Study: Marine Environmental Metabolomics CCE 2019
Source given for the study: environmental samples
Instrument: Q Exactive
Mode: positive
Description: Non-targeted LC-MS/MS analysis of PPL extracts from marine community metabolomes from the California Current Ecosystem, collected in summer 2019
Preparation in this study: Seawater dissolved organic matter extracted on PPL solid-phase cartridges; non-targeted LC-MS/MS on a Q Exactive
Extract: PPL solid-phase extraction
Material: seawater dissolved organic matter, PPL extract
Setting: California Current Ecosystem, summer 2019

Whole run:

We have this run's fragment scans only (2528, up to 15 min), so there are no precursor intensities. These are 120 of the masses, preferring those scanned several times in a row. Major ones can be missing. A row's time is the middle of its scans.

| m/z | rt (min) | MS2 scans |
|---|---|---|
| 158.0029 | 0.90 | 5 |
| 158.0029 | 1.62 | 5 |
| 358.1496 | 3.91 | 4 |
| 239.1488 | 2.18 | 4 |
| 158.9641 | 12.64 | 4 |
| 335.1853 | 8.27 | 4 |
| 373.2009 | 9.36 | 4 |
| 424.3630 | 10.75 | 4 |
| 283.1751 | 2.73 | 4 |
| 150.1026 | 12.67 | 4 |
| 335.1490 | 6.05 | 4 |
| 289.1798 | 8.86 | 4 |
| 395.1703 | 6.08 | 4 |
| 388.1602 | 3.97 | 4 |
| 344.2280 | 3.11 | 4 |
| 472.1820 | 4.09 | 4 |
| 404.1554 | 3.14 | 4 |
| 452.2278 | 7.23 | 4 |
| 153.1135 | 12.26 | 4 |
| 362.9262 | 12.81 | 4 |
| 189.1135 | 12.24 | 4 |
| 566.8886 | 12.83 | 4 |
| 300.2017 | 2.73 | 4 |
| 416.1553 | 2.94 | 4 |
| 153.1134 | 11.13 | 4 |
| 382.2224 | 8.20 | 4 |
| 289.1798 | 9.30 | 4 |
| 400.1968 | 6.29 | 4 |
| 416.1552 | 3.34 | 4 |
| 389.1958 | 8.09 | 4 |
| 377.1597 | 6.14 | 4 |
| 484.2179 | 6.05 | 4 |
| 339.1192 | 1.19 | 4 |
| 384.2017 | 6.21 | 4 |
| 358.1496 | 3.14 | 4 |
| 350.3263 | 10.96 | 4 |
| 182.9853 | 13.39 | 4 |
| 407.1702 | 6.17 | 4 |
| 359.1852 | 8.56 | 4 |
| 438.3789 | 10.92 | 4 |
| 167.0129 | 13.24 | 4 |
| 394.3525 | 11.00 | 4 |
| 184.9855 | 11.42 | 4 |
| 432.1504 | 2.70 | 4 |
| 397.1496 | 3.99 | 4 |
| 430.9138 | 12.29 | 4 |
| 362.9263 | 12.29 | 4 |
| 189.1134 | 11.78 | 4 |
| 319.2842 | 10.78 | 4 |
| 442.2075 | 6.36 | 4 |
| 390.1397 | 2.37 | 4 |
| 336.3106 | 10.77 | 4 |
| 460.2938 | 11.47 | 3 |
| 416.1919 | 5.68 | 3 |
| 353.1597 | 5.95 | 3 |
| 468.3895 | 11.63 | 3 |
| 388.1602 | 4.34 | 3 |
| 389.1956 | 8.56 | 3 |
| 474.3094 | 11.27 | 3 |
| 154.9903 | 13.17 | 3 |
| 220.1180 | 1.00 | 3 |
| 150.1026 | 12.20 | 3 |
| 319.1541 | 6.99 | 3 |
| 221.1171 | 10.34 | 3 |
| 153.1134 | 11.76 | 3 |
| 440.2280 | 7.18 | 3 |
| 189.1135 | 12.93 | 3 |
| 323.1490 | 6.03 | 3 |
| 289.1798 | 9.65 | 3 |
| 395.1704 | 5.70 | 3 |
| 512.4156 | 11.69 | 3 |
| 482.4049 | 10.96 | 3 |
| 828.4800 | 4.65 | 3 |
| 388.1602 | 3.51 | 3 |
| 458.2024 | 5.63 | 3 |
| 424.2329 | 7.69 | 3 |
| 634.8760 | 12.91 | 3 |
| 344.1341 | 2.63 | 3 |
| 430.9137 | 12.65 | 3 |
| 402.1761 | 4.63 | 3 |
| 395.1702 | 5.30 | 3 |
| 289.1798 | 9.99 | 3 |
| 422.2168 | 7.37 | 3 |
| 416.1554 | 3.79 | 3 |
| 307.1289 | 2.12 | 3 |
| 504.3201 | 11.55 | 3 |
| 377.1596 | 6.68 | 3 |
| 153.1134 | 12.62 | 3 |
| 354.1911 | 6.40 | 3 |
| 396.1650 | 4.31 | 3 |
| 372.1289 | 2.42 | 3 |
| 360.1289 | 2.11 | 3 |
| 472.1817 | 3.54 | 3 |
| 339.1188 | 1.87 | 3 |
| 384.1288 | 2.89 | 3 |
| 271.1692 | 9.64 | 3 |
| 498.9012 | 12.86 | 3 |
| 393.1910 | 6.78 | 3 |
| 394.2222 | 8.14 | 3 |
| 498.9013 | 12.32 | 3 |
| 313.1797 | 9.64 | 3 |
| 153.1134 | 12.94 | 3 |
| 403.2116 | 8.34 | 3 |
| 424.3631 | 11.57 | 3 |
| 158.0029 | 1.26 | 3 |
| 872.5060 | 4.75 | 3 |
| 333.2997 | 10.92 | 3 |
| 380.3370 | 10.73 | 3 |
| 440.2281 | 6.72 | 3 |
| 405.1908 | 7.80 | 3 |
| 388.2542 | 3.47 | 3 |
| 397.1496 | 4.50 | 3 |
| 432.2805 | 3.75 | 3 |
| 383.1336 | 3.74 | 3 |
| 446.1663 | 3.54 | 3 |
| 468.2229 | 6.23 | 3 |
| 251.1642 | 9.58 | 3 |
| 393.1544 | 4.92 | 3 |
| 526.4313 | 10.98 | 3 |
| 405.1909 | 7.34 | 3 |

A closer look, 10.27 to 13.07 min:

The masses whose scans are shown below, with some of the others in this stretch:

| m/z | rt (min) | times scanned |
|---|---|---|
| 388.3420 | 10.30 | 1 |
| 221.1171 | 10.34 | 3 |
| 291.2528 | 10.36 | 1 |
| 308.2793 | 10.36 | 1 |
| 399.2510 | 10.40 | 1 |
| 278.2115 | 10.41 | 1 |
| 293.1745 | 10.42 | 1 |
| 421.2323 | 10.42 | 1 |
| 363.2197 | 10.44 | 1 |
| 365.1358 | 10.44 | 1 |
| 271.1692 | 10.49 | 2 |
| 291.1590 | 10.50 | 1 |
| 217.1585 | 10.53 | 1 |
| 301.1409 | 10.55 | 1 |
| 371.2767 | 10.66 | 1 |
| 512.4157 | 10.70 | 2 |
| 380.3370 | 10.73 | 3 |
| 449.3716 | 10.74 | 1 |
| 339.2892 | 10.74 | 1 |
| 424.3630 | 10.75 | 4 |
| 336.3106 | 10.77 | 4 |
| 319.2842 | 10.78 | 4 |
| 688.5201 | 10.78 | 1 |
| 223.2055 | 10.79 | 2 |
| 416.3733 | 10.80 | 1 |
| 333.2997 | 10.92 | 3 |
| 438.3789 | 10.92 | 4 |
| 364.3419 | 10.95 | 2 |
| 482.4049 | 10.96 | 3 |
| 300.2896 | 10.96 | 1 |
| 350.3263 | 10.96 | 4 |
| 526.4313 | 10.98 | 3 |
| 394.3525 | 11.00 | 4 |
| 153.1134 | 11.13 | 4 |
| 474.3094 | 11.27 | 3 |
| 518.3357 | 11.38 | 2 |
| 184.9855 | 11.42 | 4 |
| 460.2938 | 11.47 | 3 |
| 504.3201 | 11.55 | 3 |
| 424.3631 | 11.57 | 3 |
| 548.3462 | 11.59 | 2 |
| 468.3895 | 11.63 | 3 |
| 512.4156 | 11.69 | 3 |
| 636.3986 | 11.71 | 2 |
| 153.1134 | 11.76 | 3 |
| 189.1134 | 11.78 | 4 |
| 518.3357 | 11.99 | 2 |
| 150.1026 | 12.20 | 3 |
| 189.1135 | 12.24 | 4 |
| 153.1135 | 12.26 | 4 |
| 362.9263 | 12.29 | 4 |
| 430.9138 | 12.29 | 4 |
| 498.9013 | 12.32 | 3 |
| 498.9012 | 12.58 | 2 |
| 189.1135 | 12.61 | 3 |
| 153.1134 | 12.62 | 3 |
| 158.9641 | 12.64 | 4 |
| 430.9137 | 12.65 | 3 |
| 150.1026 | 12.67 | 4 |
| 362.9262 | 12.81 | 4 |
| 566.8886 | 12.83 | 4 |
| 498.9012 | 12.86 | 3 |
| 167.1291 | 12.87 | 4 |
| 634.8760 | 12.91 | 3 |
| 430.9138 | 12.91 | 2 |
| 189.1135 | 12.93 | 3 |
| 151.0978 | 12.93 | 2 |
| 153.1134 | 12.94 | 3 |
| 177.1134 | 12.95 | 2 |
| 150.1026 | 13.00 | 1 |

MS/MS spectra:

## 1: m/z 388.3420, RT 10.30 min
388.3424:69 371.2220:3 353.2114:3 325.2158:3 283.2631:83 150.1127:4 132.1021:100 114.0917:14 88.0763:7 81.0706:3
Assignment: C22H46NO4+; most likely C22H45NO4 as [M+H]+. No structure assigned. Estimated probability 0.98.
Chance of each structure for C22H45NO4 [M+H]+: 0.43 2-[bis(2-hydroxyethyl)amino]ethyl hexadecanoate, CCCCCCCCCCCCCCCC(=O)OCCN(CCO)CCO; 0.57 none of these
Fragment ions: 388.3424: C22H46NO4+ precursor; 150.1127: C6H16NO3+; 132.1021: C6H14NO2+; 114.0917: C6H12NO+; 88.0763: C4H10NO+

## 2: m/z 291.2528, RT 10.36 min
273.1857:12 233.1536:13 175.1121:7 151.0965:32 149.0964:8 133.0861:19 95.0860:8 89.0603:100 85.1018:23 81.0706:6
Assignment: C16H35O4+; most likely C16H34O4 as [M+H]+. No structure assigned. This scan alone may not settle the call. Estimated probability 0.74.
Chance of each structure for C16H34O4 [M+H]+: 0.34 2-[2-(2-decoxyethoxy)ethoxy]ethanol, CCCCCCCCCCOCCOCCOCCO; 0.66 none of these
Fragment ions: 151.0965: C6H15O4+; 95.0860: C7H11+; 85.1018: C6H13+; 81.0706: C6H9+

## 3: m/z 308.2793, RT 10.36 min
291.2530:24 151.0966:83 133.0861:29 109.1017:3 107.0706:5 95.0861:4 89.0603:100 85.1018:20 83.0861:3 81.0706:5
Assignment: Comes out with scan 2, and the two masses fit one molecule, C16H34O4, as [M+H]+ there and [M+NH4]+ here. [M+NH4]+ of C16H34O4; a weak lead is 2-[2-(2-decoxyethoxy)ethoxy]ethanol, CCCCCCCCCCOCCOCCOCCO or something close to it. Estimated probability 0.56. Likely class: Organooxygen compounds.
Fragment ions: 291.2530: C16H35O4+; 151.0966: C6H15O4+; 107.0706: C4H11O3+; 85.1018: C6H13+; 81.0706: C6H9+

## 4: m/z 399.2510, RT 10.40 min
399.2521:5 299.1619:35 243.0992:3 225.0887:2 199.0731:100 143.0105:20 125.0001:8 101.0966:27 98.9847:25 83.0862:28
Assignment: Level 2: Tri(butoxyethyl)phosphate | C18H39O7P | [M+H]+ | CCCCOCCOP(=O)(OCCOCCCC)OCCOCCCC.
Fragment ions: 399.2521: C18H40O7P+ precursor; 299.1619: C12H28O6P+ from *OP(=O)(OCCOCCCC)OCCOCCCC; 243.0992: C8H20O6P+; 225.0887: C8H18O5P+; 199.0731: C6H16O5P+; 143.0105: C2H8O5P+; 125.0001: C2H6O4P+; 101.0966: C6H13O+ from *CCOCCCC; 98.9847: H4O4P+; 83.0862: C6H11+

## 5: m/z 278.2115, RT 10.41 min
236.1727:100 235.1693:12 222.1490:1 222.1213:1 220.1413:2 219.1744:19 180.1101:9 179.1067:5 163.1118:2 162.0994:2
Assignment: Ion formula probably C17H28NO2+.

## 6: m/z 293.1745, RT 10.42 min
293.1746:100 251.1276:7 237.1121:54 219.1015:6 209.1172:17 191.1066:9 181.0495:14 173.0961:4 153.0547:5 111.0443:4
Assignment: C17H25O4+; most likely C17H24O4 as [M+H]+. No structure assigned. Estimated probability 0.81.
Fragment ions: 293.1746: C17H25O4+ precursor; 237.1121: C13H17O4+; 219.1015: C13H15O3+; 209.1172: C12H17O3+; 191.1066: C12H15O2+; 181.0495: C9H9O4+; 153.0547: C8H9O3+; 111.0443: C6H7O2+

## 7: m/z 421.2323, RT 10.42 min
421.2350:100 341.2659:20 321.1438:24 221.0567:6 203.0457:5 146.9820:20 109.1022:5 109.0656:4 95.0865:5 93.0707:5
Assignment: Elutes with scan 4, and the two masses fit one molecule, C18H39O7P, as [M+H]+ there and [M+Na]+ here. Likely Tri(butoxyethyl)phosphate, CCCCOCCOP(=O)(OCCOCCCC)OCCOCCCC or a close isomer (C18H39O7P, [M+Na]+). Estimated probability 0.74.
Chance of each structure for C18H39O7P [M+Na]+: 0.31 Tri(butoxyethyl)phosphate, CCCCOCCOP(=O)(OCCOCCCC)OCCOCCCC; 0.14 tris(6-hydroxyhexyl) phosphate, O=P(OCCCCCCO)(OCCCCCCO)OCCCCCCO; 0.05 tris[2-(2-methylpropoxy)ethyl] phosphate, CC(C)COCCOP(=O)(OCCOCC(C)C)OCCOCC(C)C; 0.50 none of these
Fragment ions: 421.2350: C18H39NaO7P+ precursor; 321.1438: C12H27NaO6P+; 221.0567: C6H15NaO5P+; 203.0457: C6H13NaO4P+; 146.9820: C2H5NaO4P+; 109.1022: C8H13+; 109.0656: C7H9O+; 95.0865: C7H11+; 93.0707: C7H9+

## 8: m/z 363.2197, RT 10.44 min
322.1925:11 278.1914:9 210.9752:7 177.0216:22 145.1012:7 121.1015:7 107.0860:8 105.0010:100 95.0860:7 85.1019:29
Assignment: C18H35O5S+; most likely C18H34O5S as [M+H]+. No structure assigned. Estimated probability 0.88. Likely class: Carboxylic acids and derivatives. This scan alone may not settle the call.
Fragment ions: 177.0216: C6H9O4S+; 121.1015: C9H13+; 107.0860: C8H11+; 105.0010: C3H5O2S+; 95.0860: C7H11+; 85.1019: C6H13+

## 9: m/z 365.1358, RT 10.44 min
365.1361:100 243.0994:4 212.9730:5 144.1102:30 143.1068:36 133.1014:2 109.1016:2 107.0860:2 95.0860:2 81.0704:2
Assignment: C20H22NaO5+; most likely C20H22O5 as [M+Na]+. No structure assigned. Estimated probability 0.89.
Fragment ions: 365.1361: C20H22NaO5+ precursor; 243.0994: C13H16NaO3+; 143.1068: C8H15O2+; 133.1014: C10H13+; 109.1016: C8H13+; 107.0860: C8H11+; 95.0860: C7H11+; 81.0704: C6H9+

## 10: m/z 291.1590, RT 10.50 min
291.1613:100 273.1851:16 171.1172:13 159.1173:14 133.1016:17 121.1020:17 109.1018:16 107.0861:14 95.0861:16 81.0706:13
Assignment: C17H23O4+; most likely C17H22O4 as [M+H]+. No structure assigned. Estimated probability 0.83.
Fragment ions: 291.1613: C17H23O4+ precursor; 171.1172: C13H15+; 159.1173: C12H15+; 133.1016: C10H13+; 121.1020: C9H13+; 109.1018: C8H13+; 107.0861: C8H11+; 95.0861: C7H11+; 81.0706: C6H9+

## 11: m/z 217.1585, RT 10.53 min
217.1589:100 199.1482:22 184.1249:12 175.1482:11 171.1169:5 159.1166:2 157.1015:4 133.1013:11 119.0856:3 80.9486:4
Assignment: Ion formula C15H21O+; adduct and structure open. Estimated probability 1.00.
Fragment ions: 217.1589: C15H21O+ precursor; 199.1482: C15H19+; 184.1249: C14H16+•; 175.1482: C13H19+; 171.1169: C13H15+; 159.1166: C12H15+; 133.1013: C10H13+; 119.0856: C9H11+

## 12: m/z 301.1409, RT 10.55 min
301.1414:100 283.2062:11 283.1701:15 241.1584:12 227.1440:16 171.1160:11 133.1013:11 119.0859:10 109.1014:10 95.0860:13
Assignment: C16H22NaO4+; most likely C16H22O4 as [M+Na]+. No structure assigned. Estimated probability 0.91.
Fragment ions: 301.1414: C16H22NaO4+ precursor; 227.1440: C16H19O+; 133.1013: C10H13+; 119.0859: C9H11+; 109.1014: C8H13+; 95.0860: C7H11+

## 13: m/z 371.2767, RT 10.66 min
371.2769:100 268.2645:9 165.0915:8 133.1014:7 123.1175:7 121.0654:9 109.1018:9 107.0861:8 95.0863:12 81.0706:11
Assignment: C19H40NaO5+; most likely C19H40O5 as [M+Na]+. No structure assigned. Estimated probability 0.90. Likely class: Organooxygen compounds. This ion alone may not settle the call.
Fragment ions: 371.2769: C19H40NaO5+ precursor; 133.1014: C10H13+; 123.1175: C9H15+; 121.0654: C8H9O+; 109.1018: C8H13+; 107.0861: C8H11+; 95.0863: C7H11+; 81.0706: C6H9+

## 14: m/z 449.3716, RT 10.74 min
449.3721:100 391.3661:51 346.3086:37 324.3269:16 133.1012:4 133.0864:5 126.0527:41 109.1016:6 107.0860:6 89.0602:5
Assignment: [M+Na]+ of C25H50N2O3; a weak lead is carboxymethyl-dimethyl-[3-(octadecanoylamino)propyl]azanium, CCCCCCCCCCCCCCCCCC(=O)NCCC[N+](C)(C)CC(=O)[O-] or something close to it. Estimated probability 0.50.
Chance of each structure for C25H50N2O3 [M+Na]+: 0.27 carboxymethyl-dimethyl-[3-(octadecanoylamino)propyl]azanium, CCCCCCCCCCCCCCCCCC(=O)NCCC[N+](C)(C)CC(=O)[O-]; 0.73 none of these
Fragment ions: 449.3721: C25H50N2NaO3+ precursor; 391.3661: C23H48N2NaO+; 346.3086: C21H41NNaO+; 324.3269: C21H42NO+; 133.1012: C10H13+; 126.0527: C4H9NNaO2+; 109.1016: C8H13+; 107.0860: C8H11+

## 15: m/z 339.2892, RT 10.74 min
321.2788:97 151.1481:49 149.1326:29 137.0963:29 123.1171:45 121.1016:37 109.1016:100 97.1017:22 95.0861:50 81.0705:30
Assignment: Ion formula C21H39O3+; adduct and structure open. Estimated probability 0.99.
Fragment ions: 151.1481: C11H19+; 149.1326: C11H17+; 137.0963: C9H13O+; 123.1171: C9H15+; 121.1016: C9H13+; 109.1016: C8H13+; 97.1017: C7H13+; 95.0861: C7H11+; 81.0705: C6H9+

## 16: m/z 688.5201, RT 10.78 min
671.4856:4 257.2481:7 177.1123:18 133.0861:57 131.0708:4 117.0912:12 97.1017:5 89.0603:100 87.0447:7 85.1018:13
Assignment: C34H74NO12+; most likely C34H70O12 as [M+NH4]+. No structure assigned. Estimated probability 0.98. Likely class: Organooxygen compounds.
Chance of each structure for C34H70O12 [M+NH4]+: 0.46 CCCCCCCCCCCCOCCOCCOCCOCCOCCOCCOCCOCCOCCOCCOCCO; 0.06 CCCCCCCCCCOCC(C)OCC(C)OCCOCCOCCOCCOCCOCCOCCOCCOCCO (in silico); 0.48 none of these
Fragment ions: 257.2481: C16H33O2+; 177.1123: C8H17O4+; 133.0861: C6H13O3+; 131.0708: C6H11O3+; 117.0912: C6H13O2+; 97.1017: C7H13+; 89.0603: C4H9O2+; 87.0447: C4H7O2+; 85.1018: C6H13+

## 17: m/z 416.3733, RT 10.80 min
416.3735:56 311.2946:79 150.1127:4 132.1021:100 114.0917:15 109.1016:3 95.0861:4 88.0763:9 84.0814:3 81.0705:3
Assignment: [M+H]+ of C24H49NO4; a weak lead is CCCCCCCCCCCCCCCCCC(=O)OCCN(CCO)CCO or something close to it. Estimated probability 0.64. Likely class: Fatty Acyls.
Fragment ions: 416.3735: C24H50NO4+ precursor; 311.2946: C20H39O2+; 132.1021: C6H14NO2+; 114.0917: C6H12NO+; 95.0861: C7H11+; 88.0763: C4H10NO+

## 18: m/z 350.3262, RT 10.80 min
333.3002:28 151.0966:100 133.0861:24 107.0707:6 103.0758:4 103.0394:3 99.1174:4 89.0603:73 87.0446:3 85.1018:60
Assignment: [M+NH4]+ of C19H40O4; a weak lead is 2-[2-(2-tridecoxyethoxy)ethoxy]ethanol, CCCCCCCCCCCCCOCCOCCOCCO or something close to it. Estimated probability 0.57. Likely class: Organooxygen compounds.
Fragment ions: 333.3002: C19H41O4+; 151.0966: C6H15O4+; 107.0707: C4H11O3+; 85.1018: C6H13+

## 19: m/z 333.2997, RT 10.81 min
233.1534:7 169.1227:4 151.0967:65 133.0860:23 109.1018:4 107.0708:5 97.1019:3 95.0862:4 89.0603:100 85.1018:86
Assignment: Comes out with scan 18, and the two masses fit one molecule, C19H40O4, as [M+NH4]+ there and [M+H]+ here. The ion is then C19H41O4+.
Fragment ions: 151.0967: C6H15O4+; 107.0708: C4H11O3+; 97.1019: C7H13+; 85.1018: C6H13+

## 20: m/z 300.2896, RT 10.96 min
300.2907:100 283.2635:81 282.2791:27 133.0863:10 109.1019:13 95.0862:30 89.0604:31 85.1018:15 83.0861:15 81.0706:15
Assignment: Ion formula C18H38NO2+; adduct and structure open. Estimated probability 1.00. Likely class: Organonitrogen compounds.
Fragment ions: 300.2907: C18H38NO2+ precursor; 283.2635: C18H35O2+; 109.1019: C8H13+; 95.0862: C7H11+; 85.1018: C6H13+; 83.0861: C6H11+; 81.0706: C6H9+

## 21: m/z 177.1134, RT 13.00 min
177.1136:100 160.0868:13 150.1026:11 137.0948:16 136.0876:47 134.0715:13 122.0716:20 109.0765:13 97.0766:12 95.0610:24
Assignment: Ion formula C9H13N4+; adduct and structure open. Estimated probability 1.00.
Fragment ions: 177.1136: C9H13N4+ precursor; 160.0868: C9H10N3+; 150.1026: C8H12N3+; 137.0948: C7H11N3+•; 136.0876: C7H10N3+; 134.0715: C7H8N3+; 122.0716: C6H8N3+; 109.0765: C6H9N2+; 97.0766: C5H9N2+; 95.0610: C5H7N2+

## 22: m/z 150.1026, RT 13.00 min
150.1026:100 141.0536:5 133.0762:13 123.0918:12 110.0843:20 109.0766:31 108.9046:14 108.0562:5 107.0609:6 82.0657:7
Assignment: Ion formula C8H12N3+; adduct and structure open. Estimated probability 0.99.
Fragment ions: 150.1026: C8H12N3+ precursor; 133.0762: C8H9N2+; 123.0918: C7H11N2+; 109.0766: C6H9N2+; 108.0562: C5H6N3+; 107.0609: C6H7N2+; 82.0657: C5H8N+

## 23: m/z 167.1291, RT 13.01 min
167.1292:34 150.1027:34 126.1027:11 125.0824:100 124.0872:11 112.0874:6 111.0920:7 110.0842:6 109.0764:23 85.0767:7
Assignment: C8H15N4+; most likely C8H14N4 as [M+H]+. No structure assigned. Estimated probability 0.89.
Fragment ions: 167.1292: C8H15N4+ precursor; 150.1027: C8H12N3+; 126.1027: C6H12N3+; 125.0824: C5H9N4+; 124.0872: C6H10N3+; 112.0874: C5H10N3+; 111.0920: C6H11N2+; 109.0764: C6H9N2+; 85.0767: C4H9N2+

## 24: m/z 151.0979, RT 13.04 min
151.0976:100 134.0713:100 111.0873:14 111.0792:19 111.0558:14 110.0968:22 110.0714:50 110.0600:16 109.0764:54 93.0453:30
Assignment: Ion formula C7H11N4+; adduct and structure open. Estimated probability 0.99.
Fragment ions: 151.0976: C7H11N4+ precursor; 134.0713: C7H8N3+; 110.0714: C5H8N3+; 110.0600: C4H6N4+•; 109.0764: C6H9N2+; 93.0453: C5H5N2+

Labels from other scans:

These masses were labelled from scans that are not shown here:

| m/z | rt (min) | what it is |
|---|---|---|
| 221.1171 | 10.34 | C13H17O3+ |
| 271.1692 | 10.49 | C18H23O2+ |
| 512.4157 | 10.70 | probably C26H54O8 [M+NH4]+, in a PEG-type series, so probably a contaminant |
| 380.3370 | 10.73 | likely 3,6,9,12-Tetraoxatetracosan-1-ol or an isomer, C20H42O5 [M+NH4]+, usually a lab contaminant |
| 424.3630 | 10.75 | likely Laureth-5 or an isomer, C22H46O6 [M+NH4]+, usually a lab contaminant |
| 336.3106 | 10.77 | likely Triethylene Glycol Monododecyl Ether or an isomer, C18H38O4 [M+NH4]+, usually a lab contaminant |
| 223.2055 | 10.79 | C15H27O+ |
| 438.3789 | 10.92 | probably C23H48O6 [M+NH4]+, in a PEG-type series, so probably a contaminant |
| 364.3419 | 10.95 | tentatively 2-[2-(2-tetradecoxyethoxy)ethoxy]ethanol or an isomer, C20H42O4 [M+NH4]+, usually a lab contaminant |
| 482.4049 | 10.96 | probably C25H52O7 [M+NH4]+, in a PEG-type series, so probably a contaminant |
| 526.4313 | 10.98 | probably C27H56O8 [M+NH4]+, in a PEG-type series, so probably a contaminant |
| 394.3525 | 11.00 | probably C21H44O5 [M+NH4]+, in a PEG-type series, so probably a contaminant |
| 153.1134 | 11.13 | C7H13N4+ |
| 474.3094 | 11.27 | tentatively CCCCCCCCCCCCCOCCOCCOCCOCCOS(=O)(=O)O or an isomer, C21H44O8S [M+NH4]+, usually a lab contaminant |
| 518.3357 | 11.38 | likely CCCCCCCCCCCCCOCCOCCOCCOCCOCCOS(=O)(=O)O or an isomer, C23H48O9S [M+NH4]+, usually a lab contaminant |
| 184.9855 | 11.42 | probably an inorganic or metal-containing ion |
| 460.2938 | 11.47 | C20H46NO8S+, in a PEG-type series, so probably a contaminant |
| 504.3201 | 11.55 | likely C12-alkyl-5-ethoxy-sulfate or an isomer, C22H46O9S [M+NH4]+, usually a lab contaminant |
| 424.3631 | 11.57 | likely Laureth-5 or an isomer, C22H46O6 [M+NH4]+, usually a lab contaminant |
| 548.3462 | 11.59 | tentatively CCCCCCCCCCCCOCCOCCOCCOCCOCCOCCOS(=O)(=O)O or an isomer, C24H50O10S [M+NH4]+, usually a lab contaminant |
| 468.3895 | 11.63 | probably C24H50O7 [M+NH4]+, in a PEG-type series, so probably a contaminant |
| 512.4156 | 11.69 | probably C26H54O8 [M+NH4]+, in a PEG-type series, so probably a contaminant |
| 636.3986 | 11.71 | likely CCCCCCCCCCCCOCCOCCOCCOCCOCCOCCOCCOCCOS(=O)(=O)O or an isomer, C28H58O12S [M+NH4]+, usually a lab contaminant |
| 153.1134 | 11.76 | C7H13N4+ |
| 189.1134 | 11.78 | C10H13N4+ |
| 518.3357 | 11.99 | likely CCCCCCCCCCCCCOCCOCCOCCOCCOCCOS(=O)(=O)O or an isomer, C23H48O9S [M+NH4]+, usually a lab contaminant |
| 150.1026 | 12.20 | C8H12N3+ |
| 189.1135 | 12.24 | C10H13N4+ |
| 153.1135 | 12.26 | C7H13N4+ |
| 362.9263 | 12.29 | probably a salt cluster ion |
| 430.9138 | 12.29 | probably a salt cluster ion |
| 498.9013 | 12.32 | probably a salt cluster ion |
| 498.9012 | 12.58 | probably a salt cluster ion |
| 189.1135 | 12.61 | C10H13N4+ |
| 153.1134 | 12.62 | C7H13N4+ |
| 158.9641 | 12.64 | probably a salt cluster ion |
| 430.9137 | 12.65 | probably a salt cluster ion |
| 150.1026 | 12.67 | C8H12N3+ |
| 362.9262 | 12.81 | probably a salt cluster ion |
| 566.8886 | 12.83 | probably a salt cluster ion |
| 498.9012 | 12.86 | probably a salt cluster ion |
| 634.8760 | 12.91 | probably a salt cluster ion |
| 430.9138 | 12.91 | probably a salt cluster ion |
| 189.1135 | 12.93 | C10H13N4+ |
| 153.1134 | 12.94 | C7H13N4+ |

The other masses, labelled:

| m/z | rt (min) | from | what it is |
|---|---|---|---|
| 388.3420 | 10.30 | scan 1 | probably C22H45NO4 [M+H]+ |
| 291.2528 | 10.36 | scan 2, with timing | probably [M+H]+ of the molecule that gives 308.2793 (tentatively 2-[2-(2-decoxyethoxy)ethoxy]ethanol or an isomer), usually a lab contaminant |
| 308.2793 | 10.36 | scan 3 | tentatively 2-[2-(2-decoxyethoxy)ethoxy]ethanol or an isomer, C16H34O4 [M+NH4]+, usually a lab contaminant |
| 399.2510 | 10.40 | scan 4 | putatively Tri(butoxyethyl)phosphate, C18H39O7P [M+H]+, usually a lab contaminant |
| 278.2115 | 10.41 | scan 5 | tentatively C17H28NO2+ |
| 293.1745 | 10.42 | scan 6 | probably C17H24O4 [M+H]+ |
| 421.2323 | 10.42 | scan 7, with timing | probably [M+Na]+ of the molecule that gives 399.2510 (putatively Tri(butoxyethyl)phosphate), usually a lab contaminant |
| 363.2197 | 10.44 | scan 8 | probably C18H34O5S [M+H]+ |
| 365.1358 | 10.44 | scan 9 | probably C20H22O5 [M+Na]+ |
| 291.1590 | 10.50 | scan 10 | probably C17H22O4 [M+H]+ |
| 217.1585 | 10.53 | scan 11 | C15H21O+ |
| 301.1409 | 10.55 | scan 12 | probably C16H22O4 [M+Na]+ |
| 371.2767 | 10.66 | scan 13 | probably C19H40O5 [M+Na]+ |
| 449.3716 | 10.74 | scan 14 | tentatively carboxymethyl-dimethyl-[3-(octadecanoylamino)propyl]azanium or an isomer, C25H50N2O3 [M+Na]+, usually a lab contaminant |
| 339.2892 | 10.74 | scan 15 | C21H39O3+ |
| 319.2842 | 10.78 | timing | probably [M+H]+ of the molecule that gives 336.3106 (likely Triethylene Glycol Monododecyl Ether or an isomer), usually a lab contaminant |
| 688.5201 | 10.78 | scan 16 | probably C34H70O12 [M+NH4]+, in a PEG-type series, so probably a contaminant |
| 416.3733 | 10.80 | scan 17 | tentatively CCCCCCCCCCCCCCCCCC(=O)OCCN(CCO)CCO or an isomer, C24H49NO4 [M+H]+, usually a lab contaminant |
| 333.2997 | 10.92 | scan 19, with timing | probably [M+H]+ of the molecule that gives 350.3263 (tentatively 2-[2-(2-tridecoxyethoxy)ethoxy]ethanol or an isomer), usually a lab contaminant |
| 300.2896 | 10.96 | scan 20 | C18H38NO2+ |
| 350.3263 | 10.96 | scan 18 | tentatively 2-[2-(2-tridecoxyethoxy)ethoxy]ethanol or an isomer, C19H40O4 [M+NH4]+, usually a lab contaminant |
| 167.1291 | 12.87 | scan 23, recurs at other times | probably C8H14N4 [M+H]+ (perhaps background, or a peak's tail) |
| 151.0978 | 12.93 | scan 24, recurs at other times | C7H11N4+ (perhaps background, or a peak's tail) |
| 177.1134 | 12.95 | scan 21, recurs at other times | C9H13N4+ (perhaps background, or a peak's tail) |
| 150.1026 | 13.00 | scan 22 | C8H12N3+ |

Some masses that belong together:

- At 10.36 min, 2 masses probably come from one molecule, tentatively 2-[2-(2-decoxyethoxy)ethoxy]ethanol or an isomer (C16H34O4), usually a lab contaminant: 308.2793 [M+NH4]+ and 291.2528 [M+H]+.
- At 10.40 min, 2 masses probably come from one molecule, putatively Tri(butoxyethyl)phosphate (C18H39O7P), usually a lab contaminant: 399.2510 [M+H]+ and 421.2323 [M+Na]+.
- At 10.77 min, 2 masses probably come from one molecule, likely Triethylene Glycol Monododecyl Ether or an isomer (C18H38O4), usually a lab contaminant: 336.3106 [M+NH4]+ and 319.2842 [M+H]+.
- At 10.96 min, 2 masses probably come from one molecule, tentatively 2-[2-(2-tridecoxyethoxy)ethoxy]ethanol or an isomer (C19H40O4), usually a lab contaminant: 350.3263 [M+NH4]+ and 333.2997 [M+H]+.